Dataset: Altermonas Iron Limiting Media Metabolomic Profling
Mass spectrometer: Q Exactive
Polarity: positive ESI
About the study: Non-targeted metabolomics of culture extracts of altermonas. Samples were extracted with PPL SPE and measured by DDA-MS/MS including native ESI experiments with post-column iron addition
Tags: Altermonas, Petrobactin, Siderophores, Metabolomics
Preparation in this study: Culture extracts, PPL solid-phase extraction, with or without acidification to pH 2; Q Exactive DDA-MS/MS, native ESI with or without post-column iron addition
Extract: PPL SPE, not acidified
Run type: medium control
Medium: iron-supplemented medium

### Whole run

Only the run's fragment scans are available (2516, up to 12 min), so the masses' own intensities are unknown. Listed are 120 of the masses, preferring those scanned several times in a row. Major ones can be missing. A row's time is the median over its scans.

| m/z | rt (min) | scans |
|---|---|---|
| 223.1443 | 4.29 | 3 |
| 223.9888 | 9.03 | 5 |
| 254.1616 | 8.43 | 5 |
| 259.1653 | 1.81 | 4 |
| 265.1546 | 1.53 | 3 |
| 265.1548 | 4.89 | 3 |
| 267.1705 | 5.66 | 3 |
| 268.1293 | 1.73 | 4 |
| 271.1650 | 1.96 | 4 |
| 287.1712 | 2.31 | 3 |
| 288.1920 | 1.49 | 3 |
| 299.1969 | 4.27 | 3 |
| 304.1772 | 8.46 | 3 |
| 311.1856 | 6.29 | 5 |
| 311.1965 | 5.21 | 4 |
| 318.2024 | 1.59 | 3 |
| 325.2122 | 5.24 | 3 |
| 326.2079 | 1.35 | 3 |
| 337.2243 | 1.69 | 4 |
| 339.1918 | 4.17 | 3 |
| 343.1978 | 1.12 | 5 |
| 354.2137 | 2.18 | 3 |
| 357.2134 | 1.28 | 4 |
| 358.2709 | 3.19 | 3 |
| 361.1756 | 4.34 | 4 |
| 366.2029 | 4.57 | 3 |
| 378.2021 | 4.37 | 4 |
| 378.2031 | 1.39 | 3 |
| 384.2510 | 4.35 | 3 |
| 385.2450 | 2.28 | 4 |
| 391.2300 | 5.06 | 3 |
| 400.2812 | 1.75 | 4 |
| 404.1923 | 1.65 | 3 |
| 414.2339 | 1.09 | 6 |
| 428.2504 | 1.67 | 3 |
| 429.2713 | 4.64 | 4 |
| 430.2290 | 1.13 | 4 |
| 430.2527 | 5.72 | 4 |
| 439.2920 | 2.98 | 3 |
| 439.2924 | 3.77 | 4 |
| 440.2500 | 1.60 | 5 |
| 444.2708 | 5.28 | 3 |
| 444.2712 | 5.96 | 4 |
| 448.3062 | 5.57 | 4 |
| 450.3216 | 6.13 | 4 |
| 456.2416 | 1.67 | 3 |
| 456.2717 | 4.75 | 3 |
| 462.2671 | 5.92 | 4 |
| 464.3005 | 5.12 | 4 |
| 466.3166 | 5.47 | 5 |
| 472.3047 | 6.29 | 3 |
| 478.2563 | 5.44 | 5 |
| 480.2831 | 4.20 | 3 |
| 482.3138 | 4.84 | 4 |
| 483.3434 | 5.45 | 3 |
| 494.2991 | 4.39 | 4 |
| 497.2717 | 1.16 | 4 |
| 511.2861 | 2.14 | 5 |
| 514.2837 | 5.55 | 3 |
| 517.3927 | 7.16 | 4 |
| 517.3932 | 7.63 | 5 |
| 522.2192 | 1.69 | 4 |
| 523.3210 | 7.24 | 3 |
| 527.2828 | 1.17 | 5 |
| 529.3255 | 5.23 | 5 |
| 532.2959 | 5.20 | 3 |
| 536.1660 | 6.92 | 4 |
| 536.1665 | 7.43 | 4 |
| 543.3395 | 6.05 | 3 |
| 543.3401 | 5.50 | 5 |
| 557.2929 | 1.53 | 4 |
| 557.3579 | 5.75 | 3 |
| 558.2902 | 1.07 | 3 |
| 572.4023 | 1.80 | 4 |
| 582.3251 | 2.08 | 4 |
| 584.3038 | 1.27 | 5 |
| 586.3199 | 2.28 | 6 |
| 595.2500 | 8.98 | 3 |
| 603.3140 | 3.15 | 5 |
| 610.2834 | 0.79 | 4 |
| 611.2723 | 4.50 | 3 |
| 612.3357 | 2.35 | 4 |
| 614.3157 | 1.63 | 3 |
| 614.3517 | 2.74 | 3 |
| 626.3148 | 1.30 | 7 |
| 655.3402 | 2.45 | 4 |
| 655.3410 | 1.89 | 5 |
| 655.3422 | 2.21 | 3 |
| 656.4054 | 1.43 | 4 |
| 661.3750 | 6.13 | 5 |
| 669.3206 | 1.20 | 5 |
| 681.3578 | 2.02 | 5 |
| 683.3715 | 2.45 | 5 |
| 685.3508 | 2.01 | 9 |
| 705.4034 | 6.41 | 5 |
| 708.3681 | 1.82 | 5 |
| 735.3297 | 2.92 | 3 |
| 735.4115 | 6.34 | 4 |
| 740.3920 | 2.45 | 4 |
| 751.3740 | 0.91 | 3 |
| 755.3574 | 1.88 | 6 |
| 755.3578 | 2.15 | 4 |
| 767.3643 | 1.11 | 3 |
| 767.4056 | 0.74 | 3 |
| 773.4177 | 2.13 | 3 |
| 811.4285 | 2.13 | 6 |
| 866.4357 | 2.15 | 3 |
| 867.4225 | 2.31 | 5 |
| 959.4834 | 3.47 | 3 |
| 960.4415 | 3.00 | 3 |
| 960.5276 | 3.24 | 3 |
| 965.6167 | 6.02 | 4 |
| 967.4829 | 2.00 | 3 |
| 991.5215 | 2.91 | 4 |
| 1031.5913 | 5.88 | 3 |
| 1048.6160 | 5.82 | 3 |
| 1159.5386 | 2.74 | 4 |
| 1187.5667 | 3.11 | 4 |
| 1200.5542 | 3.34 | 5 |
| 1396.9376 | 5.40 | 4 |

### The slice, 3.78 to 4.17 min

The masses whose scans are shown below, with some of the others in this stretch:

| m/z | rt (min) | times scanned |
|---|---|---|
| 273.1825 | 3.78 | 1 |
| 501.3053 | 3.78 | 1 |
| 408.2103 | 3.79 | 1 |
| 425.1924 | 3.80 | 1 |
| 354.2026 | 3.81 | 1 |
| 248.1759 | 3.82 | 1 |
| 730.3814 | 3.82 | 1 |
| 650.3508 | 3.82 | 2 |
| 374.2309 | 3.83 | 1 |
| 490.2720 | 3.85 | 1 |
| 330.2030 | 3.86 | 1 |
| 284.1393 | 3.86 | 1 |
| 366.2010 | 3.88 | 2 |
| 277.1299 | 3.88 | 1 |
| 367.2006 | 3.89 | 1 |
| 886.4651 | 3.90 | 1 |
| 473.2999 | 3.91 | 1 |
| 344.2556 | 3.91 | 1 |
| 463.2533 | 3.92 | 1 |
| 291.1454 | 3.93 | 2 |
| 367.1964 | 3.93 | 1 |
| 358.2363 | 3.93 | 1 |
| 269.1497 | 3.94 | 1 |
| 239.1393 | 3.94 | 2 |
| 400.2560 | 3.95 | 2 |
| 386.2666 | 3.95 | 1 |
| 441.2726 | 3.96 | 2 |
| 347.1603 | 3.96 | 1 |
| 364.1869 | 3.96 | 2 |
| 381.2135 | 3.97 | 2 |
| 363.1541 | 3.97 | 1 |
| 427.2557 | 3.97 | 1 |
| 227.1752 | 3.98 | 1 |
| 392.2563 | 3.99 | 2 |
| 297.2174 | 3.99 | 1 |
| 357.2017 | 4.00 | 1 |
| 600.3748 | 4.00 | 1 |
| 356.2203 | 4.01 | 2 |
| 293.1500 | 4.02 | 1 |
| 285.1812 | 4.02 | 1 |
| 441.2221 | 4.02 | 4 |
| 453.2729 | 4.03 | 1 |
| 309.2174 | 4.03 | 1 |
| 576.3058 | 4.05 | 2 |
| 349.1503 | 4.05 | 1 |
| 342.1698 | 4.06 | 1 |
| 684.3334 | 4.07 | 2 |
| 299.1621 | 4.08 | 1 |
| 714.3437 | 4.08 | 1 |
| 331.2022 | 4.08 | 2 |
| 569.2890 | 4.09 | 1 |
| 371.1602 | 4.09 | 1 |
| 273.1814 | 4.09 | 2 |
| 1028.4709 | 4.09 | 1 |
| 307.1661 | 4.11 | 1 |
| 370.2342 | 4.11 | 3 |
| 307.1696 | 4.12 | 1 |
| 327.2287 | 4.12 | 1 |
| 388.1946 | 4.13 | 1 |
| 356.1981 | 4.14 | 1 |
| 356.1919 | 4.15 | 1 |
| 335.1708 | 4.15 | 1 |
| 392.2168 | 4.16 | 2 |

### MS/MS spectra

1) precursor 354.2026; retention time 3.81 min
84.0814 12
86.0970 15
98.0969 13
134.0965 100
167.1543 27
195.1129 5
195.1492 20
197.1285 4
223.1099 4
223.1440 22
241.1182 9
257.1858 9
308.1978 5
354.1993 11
Formula C17H27N3O5 ([M+H]+), rings plus double bonds: 6. No structure assigned.
Peak assignments:
- 84.0814 C5H10N+
- 86.0970 C5H12N+
- 98.0969 C6H12N+
- 134.0965 C9H12N+
- 167.1543 C10H19N2+
- 195.1129 C10H15N2O2+
- 195.1492 C11H19N2O+
- 197.1285 C10H17N2O2+
- 223.1440 C12H19N2O2+
- 241.1182 C11H17N2O4+
- 257.1858 C13H25N2O3+
- 308.1978 C16H26N3O3+
- 354.1993 precursor

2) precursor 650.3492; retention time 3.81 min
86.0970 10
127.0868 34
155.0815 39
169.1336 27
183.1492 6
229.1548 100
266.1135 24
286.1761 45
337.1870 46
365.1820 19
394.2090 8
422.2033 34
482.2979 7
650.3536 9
Ion C30H48N7O9+, likely [M+H]+ of C30H47N7O9; structure open. Estimated probability 0.88.
Peak assignments:
- 86.0970 C5H12N+
- 127.0868 C6H11N2O+
- 155.0815 C7H11N2O2+
- 169.1336 C9H17N2O+
- 183.1492 C10H19N2O+
- 229.1548 C11H21N2O3+
- 266.1135 C12H16N3O4+
- 286.1761 C13H24N3O4+
- 422.2033 C19H28N5O6+
- 482.2979 C23H40N5O6+
- 650.3536 precursor

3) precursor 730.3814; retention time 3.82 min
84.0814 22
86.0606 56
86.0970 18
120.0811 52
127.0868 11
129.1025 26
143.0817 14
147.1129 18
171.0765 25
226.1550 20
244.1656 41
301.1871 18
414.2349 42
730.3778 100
By mass alone: 171.0765 C7H11N2O3+, 147.1129 C6H15N2O2+, 143.0817 C6H11N2O2+, 129.1025 C6H13N2O+, 127.0868 C6H11N2O+, 120.0811 C8H10N+, 86.0970 C5H12N+, 86.0606 C4H8NO+, 84.0814 C5H10N+.

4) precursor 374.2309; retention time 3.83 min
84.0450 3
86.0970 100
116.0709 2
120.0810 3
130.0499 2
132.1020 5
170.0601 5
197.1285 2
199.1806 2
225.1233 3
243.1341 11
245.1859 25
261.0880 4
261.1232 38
Ion C17H32N3O6+, likely [M+H]+ of C17H31N3O6; structure open. Estimated probability 0.89. Likely class: Carboxylic acids and derivatives.
Peak assignments:
- 86.0970 C5H12N+
- 132.1020 C6H14NO2+
- 170.0601 C11H8NO+
- 243.1341 C11H19N2O4+
- 245.1859 C12H25N2O3+
- 261.1232 C14H17N2O3+
Chance of each structure for C17H31N3O6 [M+H]+:
- CC(C)CC(NC(=O)C(CC(C)C)NC(=O)CCC(N)C(=O)O)C(=O)O 0.44
- CCCCC(NC(=O)C(CC(C)C)NC(=O)CCC(N)C(=O)O)C(=O)O 0.04
- none of these 0.52

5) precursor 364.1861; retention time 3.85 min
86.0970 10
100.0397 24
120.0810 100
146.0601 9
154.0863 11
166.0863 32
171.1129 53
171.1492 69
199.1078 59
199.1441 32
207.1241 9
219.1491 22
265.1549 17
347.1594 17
Ion C18H26N3O5+, likely [M+H]+ of C18H25N3O5; structure open. Estimated probability 0.99.
Peak assignments:
- 86.0970 C5H12N+
- 100.0397 C4H6NO2+
- 120.0810 C8H10N+
- 146.0601 C9H8NO+
- 154.0863 C8H12NO2+
- 166.0863 C9H12NO2+
- 171.1129 C8H15N2O2+
- 171.1492 C9H19N2O+
- 199.1078 C9H15N2O3+
- 199.1441 C10H19N2O2+
- 219.1491 C13H19N2O+
- 265.1549 C14H21N2O3+
- 347.1594 C18H23N2O5+

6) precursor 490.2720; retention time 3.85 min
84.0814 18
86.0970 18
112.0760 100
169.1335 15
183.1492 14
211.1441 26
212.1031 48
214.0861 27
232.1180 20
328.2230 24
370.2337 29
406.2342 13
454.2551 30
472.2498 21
By mass alone: 112.0760 C6H10NO+, 86.0970 C5H12N+, 84.0814 C5H10N+.

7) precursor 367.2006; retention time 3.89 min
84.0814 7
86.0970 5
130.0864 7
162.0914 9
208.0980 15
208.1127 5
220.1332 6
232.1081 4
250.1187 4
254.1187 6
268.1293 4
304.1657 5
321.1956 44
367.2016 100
Tentative composition C22H27N2O3+. Estimated probability 0.79.
Peak assignments:
- 84.0814 C5H10N+
- 86.0970 C5H12N+
- 130.0864 C6H12NO2+
- 162.0914 C10H12NO+
- 208.1127 C15H14N+
- 220.1332 C13H18NO2+
- 254.1187 C16H16NO2+
- 321.1956 C21H25N2O+
- 367.2016 precursor

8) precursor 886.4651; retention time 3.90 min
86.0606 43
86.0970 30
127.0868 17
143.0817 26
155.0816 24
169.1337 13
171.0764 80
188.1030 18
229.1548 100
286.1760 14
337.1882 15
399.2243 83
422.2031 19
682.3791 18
By mass alone: 171.0764 C7H11N2O3+, 169.1337 C9H17N2O+, 155.0816 C7H11N2O2+, 143.0817 C6H11N2O2+, 127.0868 C6H11N2O+, 86.0970 C5H12N+, 86.0606 C4H8NO+.

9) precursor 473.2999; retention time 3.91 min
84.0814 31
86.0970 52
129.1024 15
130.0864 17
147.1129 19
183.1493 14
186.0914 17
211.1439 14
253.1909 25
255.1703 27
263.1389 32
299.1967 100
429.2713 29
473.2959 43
By mass alone: 147.1129 C6H15N2O2+, 130.0864 C6H12NO2+, 129.1024 C6H13N2O+, 86.0970 C5H12N+, 84.0814 C5H10N+. Ranked ion formulas (unconfirmed): C27H41N2O5+, score 0.15.

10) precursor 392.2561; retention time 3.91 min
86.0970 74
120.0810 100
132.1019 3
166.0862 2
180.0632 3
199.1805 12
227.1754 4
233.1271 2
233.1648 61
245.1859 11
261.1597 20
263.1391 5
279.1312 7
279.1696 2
Ion C21H34N3O4+, likely [M+H]+ of C21H33N3O4; structure open. Estimated probability 0.95. Likely class: Polypeptides.
Peak assignments:
- 86.0970 C5H12N+
- 120.0810 C8H10N+
- 199.1805 C11H23N2O+
- 227.1754 C12H23N2O2+
- 233.1648 C14H21N2O+
- 245.1859 C12H25N2O3+
- 261.1597 C15H21N2O2+
- 263.1391 C14H19N2O3+
Chance of each structure for C21H33N3O4 [M+H]+:
- Leu-Leu-Phe, CC(C)CC(N)C(=O)NC(CC(C)C)C(=O)NC(Cc1ccccc1)C(=O)O 0.14
- Ile-Leu-Phe, CCC(C)C(N)C(=O)NC(CC(C)C)C(=O)NC(Cc1ccccc1)C(=O)O 0.05
- Ile-Ile-Phe, CCC(C)C(N)C(=O)NC(C(=O)NC(Cc1ccccc1)C(=O)O)C(C)CC 0.04
- Leu-Ile-Phe, CCC(C)C(NC(=O)C(N)CC(C)C)C(=O)NC(Cc1ccccc1)C(=O)O 0.03
- none of these 0.74

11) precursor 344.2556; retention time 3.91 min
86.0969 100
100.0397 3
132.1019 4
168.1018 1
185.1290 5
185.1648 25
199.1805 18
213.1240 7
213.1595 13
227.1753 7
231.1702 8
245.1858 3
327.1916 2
Tentatively Val-Leu-Ile, CCC(C)C(NC(=O)C(CC(C)C)NC(=O)C(N)C(C)C)C(=O)O or a related isomer (C17H33N3O4, [M+H]+). Estimated probability 0.51. Likely class: Polypeptides.
Peak assignments:
- 86.0969 C5H12N+
- 185.1290 C9H17N2O2+
- 185.1648 C10H21N2O+
- 199.1805 C11H23N2O+
- 213.1240 C10H17N2O3+
- 213.1595 C11H21N2O2+
- 227.1753 C12H23N2O2+
- 231.1702 C11H23N2O3+

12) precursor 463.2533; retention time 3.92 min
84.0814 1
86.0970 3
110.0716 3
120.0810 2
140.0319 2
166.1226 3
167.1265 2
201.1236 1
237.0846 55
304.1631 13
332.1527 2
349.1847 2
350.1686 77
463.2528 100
Ion C21H36N4NaO6+, likely [M+Na]+ of C21H36N4O6; structure open. Estimated probability 0.86.
Peak assignments:
- 110.0716 C5H8N3+
- 237.0846 C9H14N2NaO4+
- 304.1631 C14H23N3NaO3+
- 350.1686 C15H25N3NaO5+
- 463.2528 precursor

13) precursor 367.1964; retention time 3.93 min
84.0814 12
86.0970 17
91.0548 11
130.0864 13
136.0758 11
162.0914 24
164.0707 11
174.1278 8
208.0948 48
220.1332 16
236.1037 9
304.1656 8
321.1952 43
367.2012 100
By mass alone: 174.1278 C12H16N+, 136.0758 C8H10NO+, 130.0864 C6H12NO2+, 91.0548 C7H7+, 86.0970 C5H12N+, 84.0814 C5H10N+.

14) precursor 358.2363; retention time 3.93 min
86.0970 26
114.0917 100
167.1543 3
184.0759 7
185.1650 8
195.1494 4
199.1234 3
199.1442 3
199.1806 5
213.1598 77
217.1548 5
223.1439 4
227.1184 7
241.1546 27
By mass alone: 114.0917 C6H12NO+, 86.0970 C5H12N+.

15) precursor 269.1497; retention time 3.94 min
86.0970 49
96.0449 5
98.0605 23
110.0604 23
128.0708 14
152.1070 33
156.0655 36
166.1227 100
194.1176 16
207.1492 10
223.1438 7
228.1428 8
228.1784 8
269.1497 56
Ion C13H21N2O4+, likely [M+H]+ of C13H20N2O4; structure open. A better scan would help confirm this. Estimated probability 0.70.
Peak assignments:
- 86.0970 C5H12N+
- 96.0449 C5H6NO+
- 98.0605 C5H8NO+
- 110.0604 C6H8NO+
- 128.0708 C6H10NO2+
- 152.1070 C9H14NO+
- 156.0655 C7H10NO3+
- 166.1227 C10H16NO+
- 194.1176 C11H16NO2+
- 207.1492 C12H19N2O+
- 223.1438 C12H19N2O2+
- 269.1497 precursor

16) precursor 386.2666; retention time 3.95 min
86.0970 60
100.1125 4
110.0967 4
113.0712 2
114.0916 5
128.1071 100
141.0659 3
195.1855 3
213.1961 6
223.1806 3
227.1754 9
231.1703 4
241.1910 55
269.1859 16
Ion C19H36N3O5+, likely [M+H]+ of C19H35N3O5; structure open. Estimated probability 0.74.
Peak assignments:
- 86.0970 C5H12N+
- 110.0967 C7H12N+
- 114.0916 C6H12NO+
- 128.1071 C7H14NO+
- 213.1961 C12H25N2O+
- 227.1754 C12H23N2O2+
- 241.1910 C13H25N2O2+
- 269.1859 C14H25N2O3+

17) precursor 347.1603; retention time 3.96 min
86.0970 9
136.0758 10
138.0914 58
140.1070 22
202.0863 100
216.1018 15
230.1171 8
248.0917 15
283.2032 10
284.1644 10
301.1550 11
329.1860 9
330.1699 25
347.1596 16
Appears at about the same time as scan 5, and together they fit one molecule, C18H25N3O5, as [M+H]+ there and [M+H-NH3]+ here. That would make the ion C18H23N2O5+.
Peak assignments:
- 86.0970 C5H12N+
- 136.0758 C8H10NO+
- 138.0914 C8H12NO+
- 140.1070 C8H14NO+
- 202.0863 C12H12NO2+
- 216.1018 C13H14NO2+
- 230.1171 C14H16NO2+
- 248.0917 C13H14NO4+
- 301.1550 C17H21N2O3+
- 347.1596 precursor

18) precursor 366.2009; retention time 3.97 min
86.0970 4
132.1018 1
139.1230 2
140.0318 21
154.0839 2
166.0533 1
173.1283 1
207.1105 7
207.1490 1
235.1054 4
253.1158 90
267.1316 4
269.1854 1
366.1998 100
Ion C16H29N3NaO5+, likely [M+Na]+ of C16H29N3O5; structure open. Estimated probability 0.74.
Peak assignments:
- 86.0970 C5H12N+
- 140.0318 C4H7NNaO3+
- 207.1105 C9H16N2NaO2+
- 235.1054 C10H16N2NaO3+
- 253.1158 C10H18N2NaO4+
- 267.1316 C11H20N2NaO4+
- 366.1998 precursor

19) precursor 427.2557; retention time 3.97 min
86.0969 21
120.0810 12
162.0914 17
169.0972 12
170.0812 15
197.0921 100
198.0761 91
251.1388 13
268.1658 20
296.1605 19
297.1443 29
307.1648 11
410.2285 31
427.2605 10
Losses from the precursor: NH3 to 410.2285. By mass alone: 170.0812 C8H12NO3+, 169.0972 C8H13N2O2+, 120.0810 C8H10N+, 86.0969 C5H12N+.

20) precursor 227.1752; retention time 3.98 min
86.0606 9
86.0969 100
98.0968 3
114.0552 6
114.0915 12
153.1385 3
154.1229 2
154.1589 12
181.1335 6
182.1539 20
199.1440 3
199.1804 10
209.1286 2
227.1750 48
Ion C12H23N2O2+, likely [M+H]+ of C12H22N2O2; structure open. Estimated probability 0.77. Likely class: Carboxylic acids and derivatives.
Peak assignments:
- 86.0606 C4H8NO+
- 86.0969 C5H12N+
- 114.0552 C5H8NO2+
- 114.0915 C6H12NO+
- 154.1589 C10H20N+
- 181.1335 C10H17N2O+
- 182.1539 C11H20NO+
- 199.1804 C11H23N2O+
- 227.1750 precursor
Chance of each structure for C12H22N2O2 [M+H]+:
- Cyclo(L-leucyl-leucyl), CC(C)CC1NC(=O)C(CC(C)C)NC1=O 0.42
- Cyclo-(Leu-Ile), CCC(C)C1N=C(O)C(CC(C)C)N=C1O 0.10
- cyclo(L-isoleucyl-isoleucyl), CCC(C)C1NC(=O)C(C(C)CC)NC1=O 0.06
- none of these 0.42

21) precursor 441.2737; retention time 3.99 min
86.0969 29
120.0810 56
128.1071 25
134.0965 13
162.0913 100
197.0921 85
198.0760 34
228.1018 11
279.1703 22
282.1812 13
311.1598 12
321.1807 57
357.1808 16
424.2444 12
Elutes with scan 12, and the two masses fit one molecule, C21H36N4O6, as [M+Na]+ there and [M+H]+ here. Without that clue: Ranked ion formulas (unconfirmed): C26H37N2O4+, score 0.61. Top candidate: [M+H]+ of C26H36N2O4. Under C26H37N2O4+: fragment formulas: 357.1808 C20H25N2O4+, 321.1807 C17H25N2O4+, 279.1703 C15H23N2O3+, 228.1018 C14H14NO2+, 198.0760 C9H12NO4+, 197.0921 C9H13N2O3+, 162.0913 C10H12NO+, 134.0965 C9H12N+, 128.1071 C7H14NO+, 120.0810 C8H10N+, 86.0969 C5H12N+.

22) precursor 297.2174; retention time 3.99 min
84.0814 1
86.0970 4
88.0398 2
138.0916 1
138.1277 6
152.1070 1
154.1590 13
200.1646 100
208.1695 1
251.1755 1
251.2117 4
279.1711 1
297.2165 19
Ion C16H29N2O3+, likely [M+H]+ of C16H28N2O3; structure open. Estimated probability 0.90. Likely class: Carboxylic acids and derivatives.
Peak assignments:
- 138.1277 C9H16N+
- 154.1590 C10H20N+
- 200.1646 C11H22NO2+
- 297.2165 precursor

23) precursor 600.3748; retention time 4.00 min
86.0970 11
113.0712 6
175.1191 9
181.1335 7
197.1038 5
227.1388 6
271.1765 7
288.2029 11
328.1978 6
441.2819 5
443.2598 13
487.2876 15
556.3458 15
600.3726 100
By mass alone: 113.0712 C5H9N2O+, 86.0970 C5H12N+.

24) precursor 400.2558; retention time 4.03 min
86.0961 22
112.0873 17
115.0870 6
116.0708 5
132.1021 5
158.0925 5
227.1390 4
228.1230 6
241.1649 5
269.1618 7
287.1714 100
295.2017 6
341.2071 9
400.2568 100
Tentative composition C18H34N5O5+. Estimated probability 0.83. Likely class: Carboxylic acids and derivatives.
Peak assignments:
- 86.0961 C5H12N+
- 112.0873 C5H10N3+
- 115.0870 C5H11N2O+
- 116.0708 C5H10NO2+
- 132.1021 C6H14NO2+
- 158.0925 C6H12N3O2+
- 227.1390 C11H19N2O3+
- 228.1230 C11H18NO4+
- 269.1618 C12H21N4O3+
- 287.1714 C12H23N4O4+
- 295.2017 C16H27N2O3+
- 341.2071 C17H29N2O5+
- 400.2568 precursor

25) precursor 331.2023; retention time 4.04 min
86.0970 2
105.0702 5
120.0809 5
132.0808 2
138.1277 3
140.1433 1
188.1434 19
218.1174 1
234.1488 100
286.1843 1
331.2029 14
Ranked ion formulas (unconfirmed): C19H27N2O3+, score 0.81. Top candidate: [M+H]+ of C19H26N2O3. Under C19H27N2O3+: assigned ions: 234.1488 C14H20NO2+, 188.1434 C13H18N+, 120.0809 C8H10N+, 105.0702 C8H9+.

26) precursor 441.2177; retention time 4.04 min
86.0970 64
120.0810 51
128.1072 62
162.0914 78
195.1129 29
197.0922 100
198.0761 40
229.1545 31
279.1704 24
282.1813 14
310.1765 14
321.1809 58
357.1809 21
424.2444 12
By mass alone: 128.1072 C7H14NO+, 120.0810 C8H10N+, 86.0970 C5H12N+.

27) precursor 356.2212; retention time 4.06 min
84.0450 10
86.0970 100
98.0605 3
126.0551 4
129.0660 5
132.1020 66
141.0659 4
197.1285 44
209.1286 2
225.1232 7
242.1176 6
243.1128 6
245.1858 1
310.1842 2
By mass alone: 132.1020 C6H14NO2+, 86.0970 C5H12N+, 84.0450 C4H6NO+.

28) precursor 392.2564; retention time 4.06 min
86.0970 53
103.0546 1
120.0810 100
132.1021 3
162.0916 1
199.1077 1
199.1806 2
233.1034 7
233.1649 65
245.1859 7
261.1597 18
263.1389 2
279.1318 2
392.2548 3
Tentatively Phe-Leu-Ile, CCC(C)C(NC(=O)C(CC(C)C)NC(=O)C(N)Cc1ccccc1)C(=O)O or a related isomer (C21H33N3O4, [M+H]+). Estimated probability 0.52. Likely class: Polypeptides.
Peak assignments:
- 86.0970 C5H12N+
- 120.0810 C8H10N+
- 233.1649 C14H21N2O+
- 245.1859 C12H25N2O3+
- 261.1597 C15H21N2O2+
- 392.2548 precursor

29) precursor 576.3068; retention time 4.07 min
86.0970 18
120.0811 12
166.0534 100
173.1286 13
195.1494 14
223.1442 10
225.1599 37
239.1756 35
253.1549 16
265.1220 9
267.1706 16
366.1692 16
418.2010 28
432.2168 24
By mass alone: 173.1286 C8H17N2O2+, 120.0811 C8H10N+, 86.0970 C5H12N+. Ranked ion formulas (unconfirmed): C33H42N3O6+, score 0.17.

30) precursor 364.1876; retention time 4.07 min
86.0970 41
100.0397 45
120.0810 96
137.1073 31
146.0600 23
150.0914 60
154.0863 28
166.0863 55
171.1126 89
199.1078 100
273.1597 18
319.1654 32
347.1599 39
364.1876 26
Losses from the precursor: CH3NO to 319.1654. Ranked ion formulas (unconfirmed): C18H26N3O5+, score 0.71. Top candidate: [M+H]+ of C18H25N3O5. Under C18H26N3O5+: peaks explained: 347.1599 C18H23N2O5+, 319.1654 C17H23N2O4+, 273.1597 C16H21N2O2+, 199.1078 C9H15N2O3+, 171.1126 C8H15N2O2+, 166.0863 C9H12NO2+, 154.0863 C8H12NO2+, 150.0914 C9H12NO+, 146.0600 C9H8NO+, 137.1073 C8H13N2+, 120.0810 C8H10N+, 100.0397 C4H6NO2+, 86.0970 C5H12N+.

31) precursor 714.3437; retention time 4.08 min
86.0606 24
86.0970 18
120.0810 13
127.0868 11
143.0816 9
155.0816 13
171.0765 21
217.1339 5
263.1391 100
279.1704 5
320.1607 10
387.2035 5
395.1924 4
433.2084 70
Ion C34H48N7O10+, likely [M+H]+ of C34H47N7O10; structure open. Estimated probability 0.97. Likely class: Polypeptides.
Peak assignments:
- 86.0606 C4H8NO+
- 86.0970 C5H12N+
- 120.0810 C8H10N+
- 127.0868 C6H11N2O+
- 143.0816 C6H11N2O2+
- 155.0816 C7H11N2O2+
- 171.0765 C7H11N2O3+
- 217.1339 C13H17N2O+
- 263.1391 C14H19N2O3+
- 279.1704 C15H23N2O3+
- 387.2035 C20H27N4O4+

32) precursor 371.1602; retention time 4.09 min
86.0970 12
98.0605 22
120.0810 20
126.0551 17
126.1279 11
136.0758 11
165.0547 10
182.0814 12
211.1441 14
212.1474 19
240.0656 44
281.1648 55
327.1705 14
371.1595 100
Tentative composition C20H23N2O5+. Estimated probability 0.63.
Peak assignments:
- 86.0970 C5H12N+
- 98.0605 C5H8NO+
- 120.0810 C8H10N+
- 126.0551 C6H8NO2+
- 126.1279 C8H16N+
- 136.0758 C8H10NO+
- 165.0547 C9H9O3+
- 182.0814 C9H12NO3+
- 240.0656 C14H10NO3+
- 281.1648 C18H21N2O+
- 327.1705 C19H23N2O3+
- 371.1595 precursor

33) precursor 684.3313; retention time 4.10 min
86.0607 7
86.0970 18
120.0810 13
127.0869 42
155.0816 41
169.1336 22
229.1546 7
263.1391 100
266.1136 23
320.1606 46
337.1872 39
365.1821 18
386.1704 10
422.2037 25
Ion C33H46N7O9+, likely [M+H]+ of C33H45N7O9; structure open. Estimated probability 0.98. Likely class: Carboxylic acids and derivatives.
Peak assignments:
- 86.0607 C4H8NO+
- 86.0970 C5H12N+
- 120.0810 C8H10N+
- 127.0869 C6H11N2O+
- 155.0816 C7H11N2O2+
- 169.1336 C9H17N2O+
- 229.1546 C11H21N2O3+
- 263.1391 C14H19N2O3+
- 266.1136 C12H16N3O4+
- 386.1704 C20H24N3O5+
- 422.2037 C19H28N5O6+

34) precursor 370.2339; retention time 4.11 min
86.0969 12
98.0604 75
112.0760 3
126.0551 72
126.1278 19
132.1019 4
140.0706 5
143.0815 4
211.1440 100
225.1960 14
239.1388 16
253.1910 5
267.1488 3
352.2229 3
Ion C18H32N3O5+, likely [M+H]+ of C18H31N3O5; structure open. Estimated probability 0.75. Likely class: Carboxylic acids and derivatives.
Peak assignments:
- 86.0969 C5H12N+
- 98.0604 C5H8NO+
- 126.0551 C6H8NO2+
- 126.1278 C8H16N+
- 140.0706 C7H10NO2+
- 143.0815 C6H11N2O2+
- 211.1440 C11H19N2O2+
- 225.1960 C13H25N2O+
- 239.1388 C12H19N2O3+
- 253.1910 C14H25N2O2+
Chance of each structure for C18H31N3O5 [M+H]+:
- CCC(C)C(NC(=O)C1CCCN1C=O)C(=O)NC(CC(C)C)C(=O)O (in silico) 0.06
- CCC(C)C(NC(=O)C(NC(=O)C1CCCN1C=O)C(C)CC)C(=O)O (in silico) 0.06
- none of these 0.88

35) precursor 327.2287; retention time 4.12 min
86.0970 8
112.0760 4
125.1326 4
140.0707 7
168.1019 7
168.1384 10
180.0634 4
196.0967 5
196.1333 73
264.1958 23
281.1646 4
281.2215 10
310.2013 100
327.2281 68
Ion C17H31N2O4+, likely [M+H]+ of C17H30N2O4; structure open. Estimated probability 0.85. Likely class: Carboxylic acids and derivatives.
Peak assignments:
- 86.0970 C5H12N+
- 125.1326 C9H17+
- 140.0707 C7H10NO2+
- 168.1019 C9H14NO2+
- 168.1384 C10H18NO+
- 196.0967 C10H14NO3+
- 196.1333 C11H18NO2+
- 264.1958 C16H26NO2+
- 281.2215 C16H29N2O2+
- 310.2013 C17H28NO4+
- 327.2281 precursor

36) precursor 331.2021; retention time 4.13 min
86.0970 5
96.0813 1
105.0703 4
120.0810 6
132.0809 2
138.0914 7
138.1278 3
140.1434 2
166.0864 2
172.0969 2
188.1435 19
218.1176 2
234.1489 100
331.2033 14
C19H27N2O3+ fits the precursor's mass; [M+H]+ of C19H26N2O3. Structure not assigned.
Peak assignments:
- 86.0970 C5H12N+
- 120.0810 C8H10N+
- 138.0914 C8H12NO+
- 188.1435 C13H18N+
- 234.1489 C14H20NO2+
- 331.2033 precursor

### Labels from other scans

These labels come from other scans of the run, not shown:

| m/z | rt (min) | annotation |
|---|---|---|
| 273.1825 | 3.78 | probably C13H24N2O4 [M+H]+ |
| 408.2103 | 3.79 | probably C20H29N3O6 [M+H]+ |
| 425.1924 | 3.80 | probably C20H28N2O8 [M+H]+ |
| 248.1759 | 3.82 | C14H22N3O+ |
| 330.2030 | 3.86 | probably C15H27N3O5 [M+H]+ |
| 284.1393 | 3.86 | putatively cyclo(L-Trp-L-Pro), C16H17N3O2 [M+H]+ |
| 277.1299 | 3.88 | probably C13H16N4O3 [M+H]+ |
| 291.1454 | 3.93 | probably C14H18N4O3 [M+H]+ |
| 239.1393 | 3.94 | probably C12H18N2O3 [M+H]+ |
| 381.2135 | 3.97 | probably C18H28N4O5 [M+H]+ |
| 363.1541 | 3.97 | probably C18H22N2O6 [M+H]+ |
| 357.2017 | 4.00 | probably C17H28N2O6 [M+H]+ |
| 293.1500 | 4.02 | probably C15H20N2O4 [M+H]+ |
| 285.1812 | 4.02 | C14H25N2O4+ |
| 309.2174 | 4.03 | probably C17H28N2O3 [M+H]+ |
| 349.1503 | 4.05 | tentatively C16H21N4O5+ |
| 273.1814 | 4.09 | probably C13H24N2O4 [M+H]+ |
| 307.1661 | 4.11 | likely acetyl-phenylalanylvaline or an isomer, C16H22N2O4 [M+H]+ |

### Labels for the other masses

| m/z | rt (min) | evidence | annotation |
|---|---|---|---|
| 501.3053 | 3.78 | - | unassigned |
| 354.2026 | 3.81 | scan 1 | probably C17H27N3O5 [M+H]+ |
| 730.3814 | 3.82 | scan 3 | unassigned |
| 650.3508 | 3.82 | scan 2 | probably C30H47N7O9 [M+H]+ |
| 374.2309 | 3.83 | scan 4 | probably C17H31N3O6 [M+H]+ |
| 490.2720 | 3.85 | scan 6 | unassigned |
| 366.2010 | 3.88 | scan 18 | probably C16H29N3O5 [M+Na]+ |
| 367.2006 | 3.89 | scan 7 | tentatively C22H27N2O3+ |
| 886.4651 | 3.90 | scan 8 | unassigned |
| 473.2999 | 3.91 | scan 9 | unassigned |
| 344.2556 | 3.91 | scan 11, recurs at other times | tentatively Val-Leu-Ile or an isomer, C17H33N3O4 [M+H]+ (perhaps background, or a peak's tail) |
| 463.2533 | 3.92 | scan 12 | probably C21H36N4O6 [M+Na]+ |
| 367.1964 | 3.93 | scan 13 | unassigned |
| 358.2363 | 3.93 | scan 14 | unassigned |
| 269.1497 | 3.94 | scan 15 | probably C13H20N2O4 [M+H]+ |
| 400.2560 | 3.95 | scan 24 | tentatively C18H34N5O5+ |
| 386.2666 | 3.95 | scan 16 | probably C19H35N3O5 [M+H]+ |
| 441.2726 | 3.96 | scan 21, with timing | probably [M+H]+ of the molecule that gives 463.2533 (C21H36N4O6) |
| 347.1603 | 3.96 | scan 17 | probably C18H22N2O5 [M+H]+ |
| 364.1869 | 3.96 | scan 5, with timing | probably [M+NH4]+ of the molecule that gives 347.1603 (C18H22N2O5) |
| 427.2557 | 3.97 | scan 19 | unassigned |
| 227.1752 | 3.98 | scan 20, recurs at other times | probably C12H22N2O2 [M+H]+ (perhaps background, or a peak's tail) |
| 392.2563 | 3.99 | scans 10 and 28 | tentatively Phe-Leu-Ile or an isomer, C21H33N3O4 [M+H]+ |
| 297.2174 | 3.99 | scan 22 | probably C16H28N2O3 [M+H]+ |
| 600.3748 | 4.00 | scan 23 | unassigned |
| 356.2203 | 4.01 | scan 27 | unassigned |
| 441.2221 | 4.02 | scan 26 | unassigned |
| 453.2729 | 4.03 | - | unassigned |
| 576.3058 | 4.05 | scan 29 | unassigned |
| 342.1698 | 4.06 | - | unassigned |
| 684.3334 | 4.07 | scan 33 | probably C33H45N7O9 [M+H]+ |
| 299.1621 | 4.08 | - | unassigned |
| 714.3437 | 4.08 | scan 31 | probably C34H47N7O10 [M+H]+ |
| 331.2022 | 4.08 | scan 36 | probably C19H26N2O3 [M+H]+ |
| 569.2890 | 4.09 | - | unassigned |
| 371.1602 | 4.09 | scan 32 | tentatively C20H23N2O5+ |
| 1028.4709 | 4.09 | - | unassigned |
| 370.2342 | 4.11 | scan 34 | probably C18H31N3O5 [M+H]+ |
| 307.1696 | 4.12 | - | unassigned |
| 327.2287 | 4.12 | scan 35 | probably C17H30N2O4 [M+H]+ |
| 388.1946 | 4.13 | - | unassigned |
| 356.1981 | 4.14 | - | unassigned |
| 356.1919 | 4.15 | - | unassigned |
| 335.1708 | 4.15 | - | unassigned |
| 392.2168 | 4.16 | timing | probably [M+Na]+ of the molecule that gives 370.2342 (C18H31N3O5) |

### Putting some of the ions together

- At 3.92 min, 2 masses probably come from one molecule, C21H36N4O6: 463.2533 [M+Na]+ and 441.2726 [M+H]+.
- At 3.96 min, 2 masses probably come from one molecule, C18H22N2O5: 347.1603 [M+H]+ and 364.1869 [M+NH4]+.
- At 4.11 min, 2 masses probably come from one molecule, C18H31N3O5: 370.2342 [M+H]+ and 392.2168 [M+Na]+.